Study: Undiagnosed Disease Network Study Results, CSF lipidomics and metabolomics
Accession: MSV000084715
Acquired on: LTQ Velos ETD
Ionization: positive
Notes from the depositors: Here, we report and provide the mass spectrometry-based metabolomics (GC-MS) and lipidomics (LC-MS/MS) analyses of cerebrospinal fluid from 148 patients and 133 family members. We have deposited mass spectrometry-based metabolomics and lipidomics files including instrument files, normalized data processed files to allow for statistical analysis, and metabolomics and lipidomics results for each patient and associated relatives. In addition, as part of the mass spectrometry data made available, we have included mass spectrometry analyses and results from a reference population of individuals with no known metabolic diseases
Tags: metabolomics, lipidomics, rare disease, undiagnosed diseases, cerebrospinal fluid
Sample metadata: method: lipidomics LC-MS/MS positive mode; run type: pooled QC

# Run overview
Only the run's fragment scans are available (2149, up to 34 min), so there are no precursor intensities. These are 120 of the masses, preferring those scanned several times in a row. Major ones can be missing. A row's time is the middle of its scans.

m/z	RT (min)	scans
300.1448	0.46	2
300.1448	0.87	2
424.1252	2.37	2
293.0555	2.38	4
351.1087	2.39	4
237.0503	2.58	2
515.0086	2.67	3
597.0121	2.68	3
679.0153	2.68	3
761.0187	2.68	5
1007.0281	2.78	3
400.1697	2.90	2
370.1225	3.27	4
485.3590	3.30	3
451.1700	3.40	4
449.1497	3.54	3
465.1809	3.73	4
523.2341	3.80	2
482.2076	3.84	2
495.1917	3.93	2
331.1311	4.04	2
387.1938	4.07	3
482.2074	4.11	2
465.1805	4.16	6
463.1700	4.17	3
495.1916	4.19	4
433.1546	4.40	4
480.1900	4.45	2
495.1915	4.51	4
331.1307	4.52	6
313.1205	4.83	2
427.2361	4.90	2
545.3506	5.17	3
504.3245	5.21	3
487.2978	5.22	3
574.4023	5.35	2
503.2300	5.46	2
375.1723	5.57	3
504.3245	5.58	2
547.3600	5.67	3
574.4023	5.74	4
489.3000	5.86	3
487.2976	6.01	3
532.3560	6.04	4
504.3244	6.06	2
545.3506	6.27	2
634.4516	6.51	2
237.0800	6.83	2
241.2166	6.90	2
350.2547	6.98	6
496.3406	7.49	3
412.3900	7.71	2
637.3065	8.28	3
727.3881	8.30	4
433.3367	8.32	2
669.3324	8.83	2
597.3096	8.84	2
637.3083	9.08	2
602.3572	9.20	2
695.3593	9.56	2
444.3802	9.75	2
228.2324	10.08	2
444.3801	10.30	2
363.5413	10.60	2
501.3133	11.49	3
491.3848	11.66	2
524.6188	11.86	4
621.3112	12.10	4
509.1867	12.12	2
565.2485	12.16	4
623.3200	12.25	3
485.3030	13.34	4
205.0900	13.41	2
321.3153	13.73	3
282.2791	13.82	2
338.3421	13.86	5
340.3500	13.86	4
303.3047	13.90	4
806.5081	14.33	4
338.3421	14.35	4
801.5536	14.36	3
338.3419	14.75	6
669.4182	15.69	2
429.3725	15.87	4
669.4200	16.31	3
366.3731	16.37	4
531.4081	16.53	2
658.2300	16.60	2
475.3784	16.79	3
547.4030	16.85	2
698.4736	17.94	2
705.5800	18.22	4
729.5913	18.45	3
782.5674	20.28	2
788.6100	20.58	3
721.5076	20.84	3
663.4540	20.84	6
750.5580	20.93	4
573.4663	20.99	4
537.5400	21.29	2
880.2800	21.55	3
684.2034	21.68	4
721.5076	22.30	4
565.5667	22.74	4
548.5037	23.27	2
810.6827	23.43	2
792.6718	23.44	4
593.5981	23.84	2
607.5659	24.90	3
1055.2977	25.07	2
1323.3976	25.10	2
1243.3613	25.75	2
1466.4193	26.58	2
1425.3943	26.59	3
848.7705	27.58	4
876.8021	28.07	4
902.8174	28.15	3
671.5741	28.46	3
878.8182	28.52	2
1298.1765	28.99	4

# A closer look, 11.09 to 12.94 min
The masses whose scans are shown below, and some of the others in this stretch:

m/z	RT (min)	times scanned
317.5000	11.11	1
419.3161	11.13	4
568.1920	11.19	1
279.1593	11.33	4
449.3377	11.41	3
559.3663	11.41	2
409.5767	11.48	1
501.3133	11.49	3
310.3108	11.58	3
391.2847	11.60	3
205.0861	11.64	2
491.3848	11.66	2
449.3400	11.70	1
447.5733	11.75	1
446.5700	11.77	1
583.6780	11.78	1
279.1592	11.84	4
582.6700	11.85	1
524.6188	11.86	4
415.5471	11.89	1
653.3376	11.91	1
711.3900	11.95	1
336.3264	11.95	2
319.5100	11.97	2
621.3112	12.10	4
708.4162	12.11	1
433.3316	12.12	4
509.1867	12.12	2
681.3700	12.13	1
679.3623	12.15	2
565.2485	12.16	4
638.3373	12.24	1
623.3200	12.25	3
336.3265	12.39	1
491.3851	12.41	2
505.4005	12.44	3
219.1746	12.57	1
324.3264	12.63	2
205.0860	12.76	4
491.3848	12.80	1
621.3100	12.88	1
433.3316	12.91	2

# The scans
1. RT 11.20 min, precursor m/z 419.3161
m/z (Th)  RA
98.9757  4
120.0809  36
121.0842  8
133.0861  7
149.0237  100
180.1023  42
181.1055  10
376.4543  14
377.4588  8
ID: Small ions: 133.0861 C6H13O3+, 120.0809 C8H10N+.

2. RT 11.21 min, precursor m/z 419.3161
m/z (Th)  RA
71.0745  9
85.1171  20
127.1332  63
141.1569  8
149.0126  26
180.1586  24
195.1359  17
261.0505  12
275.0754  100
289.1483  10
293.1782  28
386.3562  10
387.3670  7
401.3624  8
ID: The ion is C26H43O4+. A better scan would help confirm this. Some main peaks are unassigned, so the spectrum may be mixed.

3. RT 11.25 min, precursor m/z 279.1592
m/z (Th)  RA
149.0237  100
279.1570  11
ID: [M+H]+ of C16H22O4; a weak lead is Dibutyl phthalate, CCCCOC(=O)c1ccccc1C(=O)OCCCC or something close to it. Class: Benzene and substituted derivatives.
Peak formulas, by exact mass:
149.0237 C8H5O3+ loss of C8H18O
279.1570 C16H23O4+ (precursor)

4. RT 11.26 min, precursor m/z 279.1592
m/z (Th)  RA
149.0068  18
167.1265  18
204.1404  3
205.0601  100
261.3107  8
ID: The ion is C16H23O4+. A better scan would help confirm this. Some main peaks are unassigned, so the spectrum may be mixed.

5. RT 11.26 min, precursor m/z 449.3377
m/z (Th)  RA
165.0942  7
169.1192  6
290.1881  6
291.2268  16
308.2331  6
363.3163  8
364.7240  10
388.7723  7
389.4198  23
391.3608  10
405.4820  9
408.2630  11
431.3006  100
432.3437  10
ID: Best ion formula, uncertain: C26H45N2O4+. A better scan would help confirm this.

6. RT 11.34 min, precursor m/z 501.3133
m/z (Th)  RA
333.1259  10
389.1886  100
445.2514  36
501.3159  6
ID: Likely formula C30H45O4P ([M+H]+, ion C30H46O4P+).
Chance of each structure for C30H45O4P [M+H]+:
CC1c2cc(C(C)(C)C)cc(C(C)(C)C)c2OP(=O)(O)Oc2c1cc(C(C)(C)C)cc2C(C)(C)C (22%)
Cc1c(C(C)(C)C)cc(C(C)(C)C)c2c1-c1c(C)c(C(C)(C)C)cc(C(C)(C)C)c1OP(=O)(O)O2 (6%)
CC(C)(C)c1cc2c(c(C(C)(C)C)c1)OP(=O)(O)Oc1c(cc(C(C)(C)C)cc1C(C)(C)C)CC2 (4%)
something else (68%)
Peak formulas, by exact mass:
333.1259 C18H22O4P+ loss of C12H24
389.1886 C22H30O4P+ loss of C8H16
445.2514 C26H38O4P+ loss of C4H8
501.3159 C30H46O4P+ (precursor)

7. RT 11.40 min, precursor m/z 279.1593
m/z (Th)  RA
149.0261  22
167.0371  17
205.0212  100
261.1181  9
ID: The ion is C16H23O4+. A better scan would help confirm this. Some main peaks are unassigned, so the spectrum may be mixed.

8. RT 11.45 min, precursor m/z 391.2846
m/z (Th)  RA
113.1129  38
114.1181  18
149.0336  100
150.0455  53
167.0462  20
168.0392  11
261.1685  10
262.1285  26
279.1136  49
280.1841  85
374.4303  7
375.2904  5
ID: Best ion formula, uncertain: C24H39O4+. A better scan would help confirm this. Some main peaks are unassigned, so the spectrum may be mixed.

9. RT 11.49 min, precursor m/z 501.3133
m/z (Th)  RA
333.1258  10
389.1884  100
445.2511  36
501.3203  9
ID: Likely formula C30H45O4P ([M+H]+, ion C30H46O4P+).
Chance of each structure for C30H45O4P [M+H]+:
CC1c2cc(C(C)(C)C)cc(C(C)(C)C)c2OP(=O)(O)Oc2c1cc(C(C)(C)C)cc2C(C)(C)C (22%)
Cc1c(C(C)(C)C)cc(C(C)(C)C)c2c1-c1c(C)c(C(C)(C)C)cc(C(C)(C)C)c1OP(=O)(O)O2 (6%)
CC(C)(C)c1cc2c(c(C(C)(C)C)c1)OP(=O)(O)Oc1c(cc(C(C)(C)C)cc1C(C)(C)C)CC2 (4%)
something else (68%)
Peak formulas, by exact mass:
333.1258 C18H22O4P+ loss of C12H24
389.1884 C22H30O4P+ loss of C8H16
445.2511 C26H38O4P+ loss of C4H8

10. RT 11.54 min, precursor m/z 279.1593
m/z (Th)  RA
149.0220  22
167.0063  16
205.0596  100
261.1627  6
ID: The ion is C16H23O4+. A better scan would help confirm this. Some main peaks are unassigned, so the spectrum may be mixed.

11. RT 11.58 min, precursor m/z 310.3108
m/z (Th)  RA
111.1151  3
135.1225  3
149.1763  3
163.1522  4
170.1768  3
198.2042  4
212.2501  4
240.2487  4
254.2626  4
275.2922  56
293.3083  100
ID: Best ion formula, uncertain: C20H40NO+.

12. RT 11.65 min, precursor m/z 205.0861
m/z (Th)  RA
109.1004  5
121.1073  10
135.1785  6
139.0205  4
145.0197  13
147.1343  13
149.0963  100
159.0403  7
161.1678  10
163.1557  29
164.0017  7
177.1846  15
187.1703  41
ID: Best ion formula, uncertain: C12H13O3+. Some main peaks are unassigned, so the spectrum may be mixed.

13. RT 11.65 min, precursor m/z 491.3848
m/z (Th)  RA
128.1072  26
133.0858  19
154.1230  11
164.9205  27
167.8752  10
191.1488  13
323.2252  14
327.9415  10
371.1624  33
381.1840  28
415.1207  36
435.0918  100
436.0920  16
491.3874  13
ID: Small ions: 154.1230 C9H16NO+, 133.0858 C6H13O3+, 128.1072 C7H14NO+.

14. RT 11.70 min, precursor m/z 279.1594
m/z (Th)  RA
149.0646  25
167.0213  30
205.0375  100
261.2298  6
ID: The ion is C16H23O4+. A better scan would help confirm this. Some main peaks are unassigned, so the spectrum may be mixed.

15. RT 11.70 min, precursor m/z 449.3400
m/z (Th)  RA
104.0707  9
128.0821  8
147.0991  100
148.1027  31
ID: Small ions: 128.0821 C5H10N3O+, 104.0707 C4H10NO2+.

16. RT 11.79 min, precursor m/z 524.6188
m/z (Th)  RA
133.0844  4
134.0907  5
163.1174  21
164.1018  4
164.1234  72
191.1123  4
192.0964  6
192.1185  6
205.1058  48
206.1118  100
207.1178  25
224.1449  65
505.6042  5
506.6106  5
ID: Likely inorganic or metal-containing ion. A better scan would help confirm this.

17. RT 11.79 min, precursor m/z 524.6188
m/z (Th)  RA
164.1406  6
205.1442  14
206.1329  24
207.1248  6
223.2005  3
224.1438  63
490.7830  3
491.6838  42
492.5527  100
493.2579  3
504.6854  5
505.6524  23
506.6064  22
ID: Likely inorganic or metal-containing ion. A better scan would help confirm this.

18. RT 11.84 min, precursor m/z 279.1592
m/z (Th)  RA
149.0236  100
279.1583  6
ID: [M+H]+ of C16H22O4; a weak lead is Dibutyl phthalate, CCCCOC(=O)c1ccccc1C(=O)OCCCC or something close to it. Class: Benzene and substituted derivatives.
Chance of each structure for C16H22O4 [M+H]+:
Dibutyl phthalate, CCCCOC(=O)c1ccccc1C(=O)OCCCC (36%)
Diisobutyl phthalate, CC(C)COC(=O)c1ccccc1C(=O)OCC(C)C (5%)
Octyl hydrogen phthalate, CCCCCCCCOC(=O)c1ccccc1C(=O)O (5%)
something else (54%)
Peak formulas, by exact mass:
149.0236 C8H5O3+ loss of C8H18O
279.1583 C16H23O4+ (precursor)

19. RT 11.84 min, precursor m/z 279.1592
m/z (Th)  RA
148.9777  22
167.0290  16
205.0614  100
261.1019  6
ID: The ion is C16H23O4+. A better scan would help confirm this. Some main peaks are unassigned, so the spectrum may be mixed.

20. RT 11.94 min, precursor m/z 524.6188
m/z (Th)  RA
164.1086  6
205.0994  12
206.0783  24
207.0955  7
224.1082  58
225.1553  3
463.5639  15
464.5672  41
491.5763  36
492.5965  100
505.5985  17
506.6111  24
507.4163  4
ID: Likely inorganic or metal-containing ion. A better scan would help confirm this.

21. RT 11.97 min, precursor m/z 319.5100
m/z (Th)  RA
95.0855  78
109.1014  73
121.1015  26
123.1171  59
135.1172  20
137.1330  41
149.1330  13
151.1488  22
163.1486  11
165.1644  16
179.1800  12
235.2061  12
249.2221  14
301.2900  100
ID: Small ions: 109.1014 C8H13+, 95.0855 C7H11+.

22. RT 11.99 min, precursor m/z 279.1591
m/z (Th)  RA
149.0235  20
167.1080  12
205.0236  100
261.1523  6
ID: Likely formula C16H22O4 ([M+H]+, ion C16H23O4+). Some main peaks are unassigned, so the spectrum may be mixed.

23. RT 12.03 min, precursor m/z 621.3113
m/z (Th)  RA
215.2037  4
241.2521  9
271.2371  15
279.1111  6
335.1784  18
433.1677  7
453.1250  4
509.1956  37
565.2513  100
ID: The ion is C33H51O7P2+. A better scan would help confirm this.

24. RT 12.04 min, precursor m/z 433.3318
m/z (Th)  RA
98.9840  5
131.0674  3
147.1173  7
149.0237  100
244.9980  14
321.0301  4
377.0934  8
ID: Ranked ion formulas (unconfirmed): C27H45O4+, score 0.75. If right, neutral C27H44O4, [M+H]+. If C27H45O4+: peaks explained: 149.0237 C8H5O3+, 147.1173 C11H15+.

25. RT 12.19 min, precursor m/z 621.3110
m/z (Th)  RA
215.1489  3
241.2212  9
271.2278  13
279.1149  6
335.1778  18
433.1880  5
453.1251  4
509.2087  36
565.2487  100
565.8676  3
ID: Likely formula C33H50O7P2 ([M+H]+, ion C33H51O7P2+). Class: Benzene and substituted derivatives. A better scan would help confirm this.
Chance of each structure for C33H50O7P2 [M+H]+:
CC(C)(C)c1ccc(OP2OCC3(CO2)COP(=O)(Oc2ccc(C(C)(C)C)cc2C(C)(C)C)OC3)c(C(C)(C)C)c1 (29%)
CC(C)(C)c1ccc(OP2(=O)OCC3(CO2)COP(=O)(c2ccc(C(C)(C)C)cc2C(C)(C)C)OC3)c(C(C)(C)C)c1 (in silico) (3%)
something else (68%)
Peak formulas, by exact mass:
271.2278 C16H31O3+
279.1149 C15H20O3P+
335.1778 C19H28O3P+
565.2487 C29H43O7P2+ loss of C4H8

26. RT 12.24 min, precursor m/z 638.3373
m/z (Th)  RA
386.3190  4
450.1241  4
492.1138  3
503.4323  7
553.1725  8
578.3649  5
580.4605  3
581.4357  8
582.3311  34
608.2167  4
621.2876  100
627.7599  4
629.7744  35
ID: The ion is C33H54NO7P2+. This ion alone may not settle the call. Some main peaks are unassigned, so the spectrum may be mixed.

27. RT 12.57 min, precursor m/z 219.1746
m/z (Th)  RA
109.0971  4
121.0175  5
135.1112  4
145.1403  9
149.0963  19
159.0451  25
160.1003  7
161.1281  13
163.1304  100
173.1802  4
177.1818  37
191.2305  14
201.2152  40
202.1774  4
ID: Best ion formula, uncertain: C15H23O+. A better scan would help confirm this. Some main peaks are unassigned, so the spectrum may be mixed.

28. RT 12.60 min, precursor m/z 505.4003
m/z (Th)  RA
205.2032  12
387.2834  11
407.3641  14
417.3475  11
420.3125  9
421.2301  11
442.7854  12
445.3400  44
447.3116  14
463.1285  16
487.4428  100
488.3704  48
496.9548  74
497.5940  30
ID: Best ion formula, uncertain: C30H53N2O4+. Some main peaks are unassigned, so the spectrum may be mixed.

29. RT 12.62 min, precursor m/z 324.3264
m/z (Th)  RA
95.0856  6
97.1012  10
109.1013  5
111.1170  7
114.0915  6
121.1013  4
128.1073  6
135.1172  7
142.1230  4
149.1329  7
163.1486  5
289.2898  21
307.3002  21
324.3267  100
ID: Likely formula C21H41NO ([M+H]+, ion C21H42NO+). Class: Fatty Acyls.
Peak formulas, by exact mass:
95.0856 C7H11+
97.1012 C7H13+
109.1013 C8H13+
111.1170 C8H15+
114.0915 C6H12NO+
121.1013 C9H13+
128.1073 C7H14NO+ loss of C14H28
135.1172 C10H15+
142.1230 C8H16NO+ loss of C13H26
149.1329 C11H17+
163.1486 C12H19+
289.2898 C21H37+ loss of H2O + NH3
307.3002 C21H39O+ loss of NH3
324.3267 C21H42NO+ (precursor)

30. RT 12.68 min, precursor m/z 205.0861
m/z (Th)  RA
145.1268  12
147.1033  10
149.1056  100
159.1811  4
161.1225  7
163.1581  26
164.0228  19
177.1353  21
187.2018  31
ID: Best ion formula, uncertain: C12H13O3+. A better scan would help confirm this. Some main peaks are unassigned, so the spectrum may be mixed.

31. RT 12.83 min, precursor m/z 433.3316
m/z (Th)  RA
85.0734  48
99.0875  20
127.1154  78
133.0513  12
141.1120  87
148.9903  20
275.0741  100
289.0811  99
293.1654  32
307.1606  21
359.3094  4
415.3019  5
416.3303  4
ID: Best ion formula, uncertain: C27H45O4+. A better scan would help confirm this. Some main peaks are unassigned, so the spectrum may be mixed.

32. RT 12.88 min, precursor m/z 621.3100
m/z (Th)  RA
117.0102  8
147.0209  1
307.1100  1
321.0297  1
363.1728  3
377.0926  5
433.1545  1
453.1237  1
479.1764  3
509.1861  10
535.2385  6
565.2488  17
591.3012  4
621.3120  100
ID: Likely formula C33H50O7P2 ([M+H]+, ion C33H51O7P2+). Class: Benzene and substituted derivatives. A better scan would help confirm this.
Chance of each structure for C33H50O7P2 [M+H]+:
CC(C)(C)c1ccc(OP2OCC3(CO2)COP(=O)(Oc2ccc(C(C)(C)C)cc2C(C)(C)C)OC3)c(C(C)(C)C)c1 (29%)
CC(C)(C)c1ccc(OP2(=O)OCC3(CO2)COP(=O)(c2ccc(C(C)(C)C)cc2C(C)(C)C)OC3)c(C(C)(C)C)c1 (in silico) (3%)
something else (68%)
Peak formulas, by exact mass:
147.0209 C5H8O3P+
307.1100 C16H20O4P+
321.0297 C11H15O7P2+
363.1728 C20H28O4P+
377.0926 C15H23O7P2+
433.1545 C19H31O7P2+ loss of C14H20
453.1237 C21H27O7P2+ loss of C12H24
479.1764 C24H33O6P2+ loss of C9H18O
509.1861 C25H35O7P2+ loss of C8H16
535.2385 C28H41O6P2+ loss of C5H10O
565.2488 C29H43O7P2+ loss of C4H8
591.3012 C32H49O6P2+ loss of CH2O
621.3120 C33H51O7P2+ (precursor)

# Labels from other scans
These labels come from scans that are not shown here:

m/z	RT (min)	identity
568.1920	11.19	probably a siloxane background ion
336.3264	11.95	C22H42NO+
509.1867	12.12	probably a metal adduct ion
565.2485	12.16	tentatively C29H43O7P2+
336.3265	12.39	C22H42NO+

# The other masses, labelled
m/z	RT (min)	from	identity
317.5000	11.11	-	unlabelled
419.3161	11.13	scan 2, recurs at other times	probably C26H43O4+ (the spectrum may be mixed) (perhaps background, or a peak's tail)
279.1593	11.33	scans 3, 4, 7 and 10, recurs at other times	tentatively Dibutyl phthalate or an isomer, C16H22O4 [M+H]+, usually a lab contaminant (perhaps background, or a peak's tail)
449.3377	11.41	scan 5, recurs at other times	tentatively C26H45N2O4+ (perhaps background, or a peak's tail)
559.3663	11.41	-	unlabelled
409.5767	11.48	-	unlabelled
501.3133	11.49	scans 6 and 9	probably C30H45O4P [M+H]+
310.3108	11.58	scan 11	tentatively C20H40NO+
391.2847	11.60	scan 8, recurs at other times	tentatively C24H39O4+ (the spectrum may be mixed) (perhaps background, or a peak's tail)
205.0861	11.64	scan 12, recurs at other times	tentatively C12H13O3+ (the spectrum may be mixed) (perhaps background, or a peak's tail)
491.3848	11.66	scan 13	unlabelled
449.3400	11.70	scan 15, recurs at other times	unlabelled (perhaps background, or a peak's tail)
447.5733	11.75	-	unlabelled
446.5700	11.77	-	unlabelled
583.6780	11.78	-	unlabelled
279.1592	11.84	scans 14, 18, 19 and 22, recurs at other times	tentatively Dibutyl phthalate or an isomer, C16H22O4 [M+H]+, usually a lab contaminant (perhaps background, or a peak's tail)
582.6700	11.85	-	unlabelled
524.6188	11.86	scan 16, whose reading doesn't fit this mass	unlabelled
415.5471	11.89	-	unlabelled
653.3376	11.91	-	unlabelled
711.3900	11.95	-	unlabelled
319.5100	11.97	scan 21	unlabelled
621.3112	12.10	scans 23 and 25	probably C33H50O7P2 [M+H]+
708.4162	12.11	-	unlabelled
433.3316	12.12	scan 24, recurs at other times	unlabelled (perhaps background, or a peak's tail)
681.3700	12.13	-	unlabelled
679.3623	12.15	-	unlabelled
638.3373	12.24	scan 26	probably C33H54NO7P2+ (the spectrum may be mixed)
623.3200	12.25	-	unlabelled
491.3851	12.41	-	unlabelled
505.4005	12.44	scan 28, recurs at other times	tentatively C30H53N2O4+ (the spectrum may be mixed) (perhaps background, or a peak's tail)
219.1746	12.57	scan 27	tentatively C15H23O+ (the spectrum may be mixed)
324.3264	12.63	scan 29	probably C21H41NO [M+H]+
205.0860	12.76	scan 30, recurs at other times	tentatively C12H13O3+ (the spectrum may be mixed) (perhaps background, or a peak's tail)
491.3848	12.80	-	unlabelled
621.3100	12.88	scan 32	probably C33H50O7P2 [M+H]+
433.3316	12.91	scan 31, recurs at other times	tentatively C27H45O4+ (the spectrum may be mixed) (perhaps background, or a peak's tail)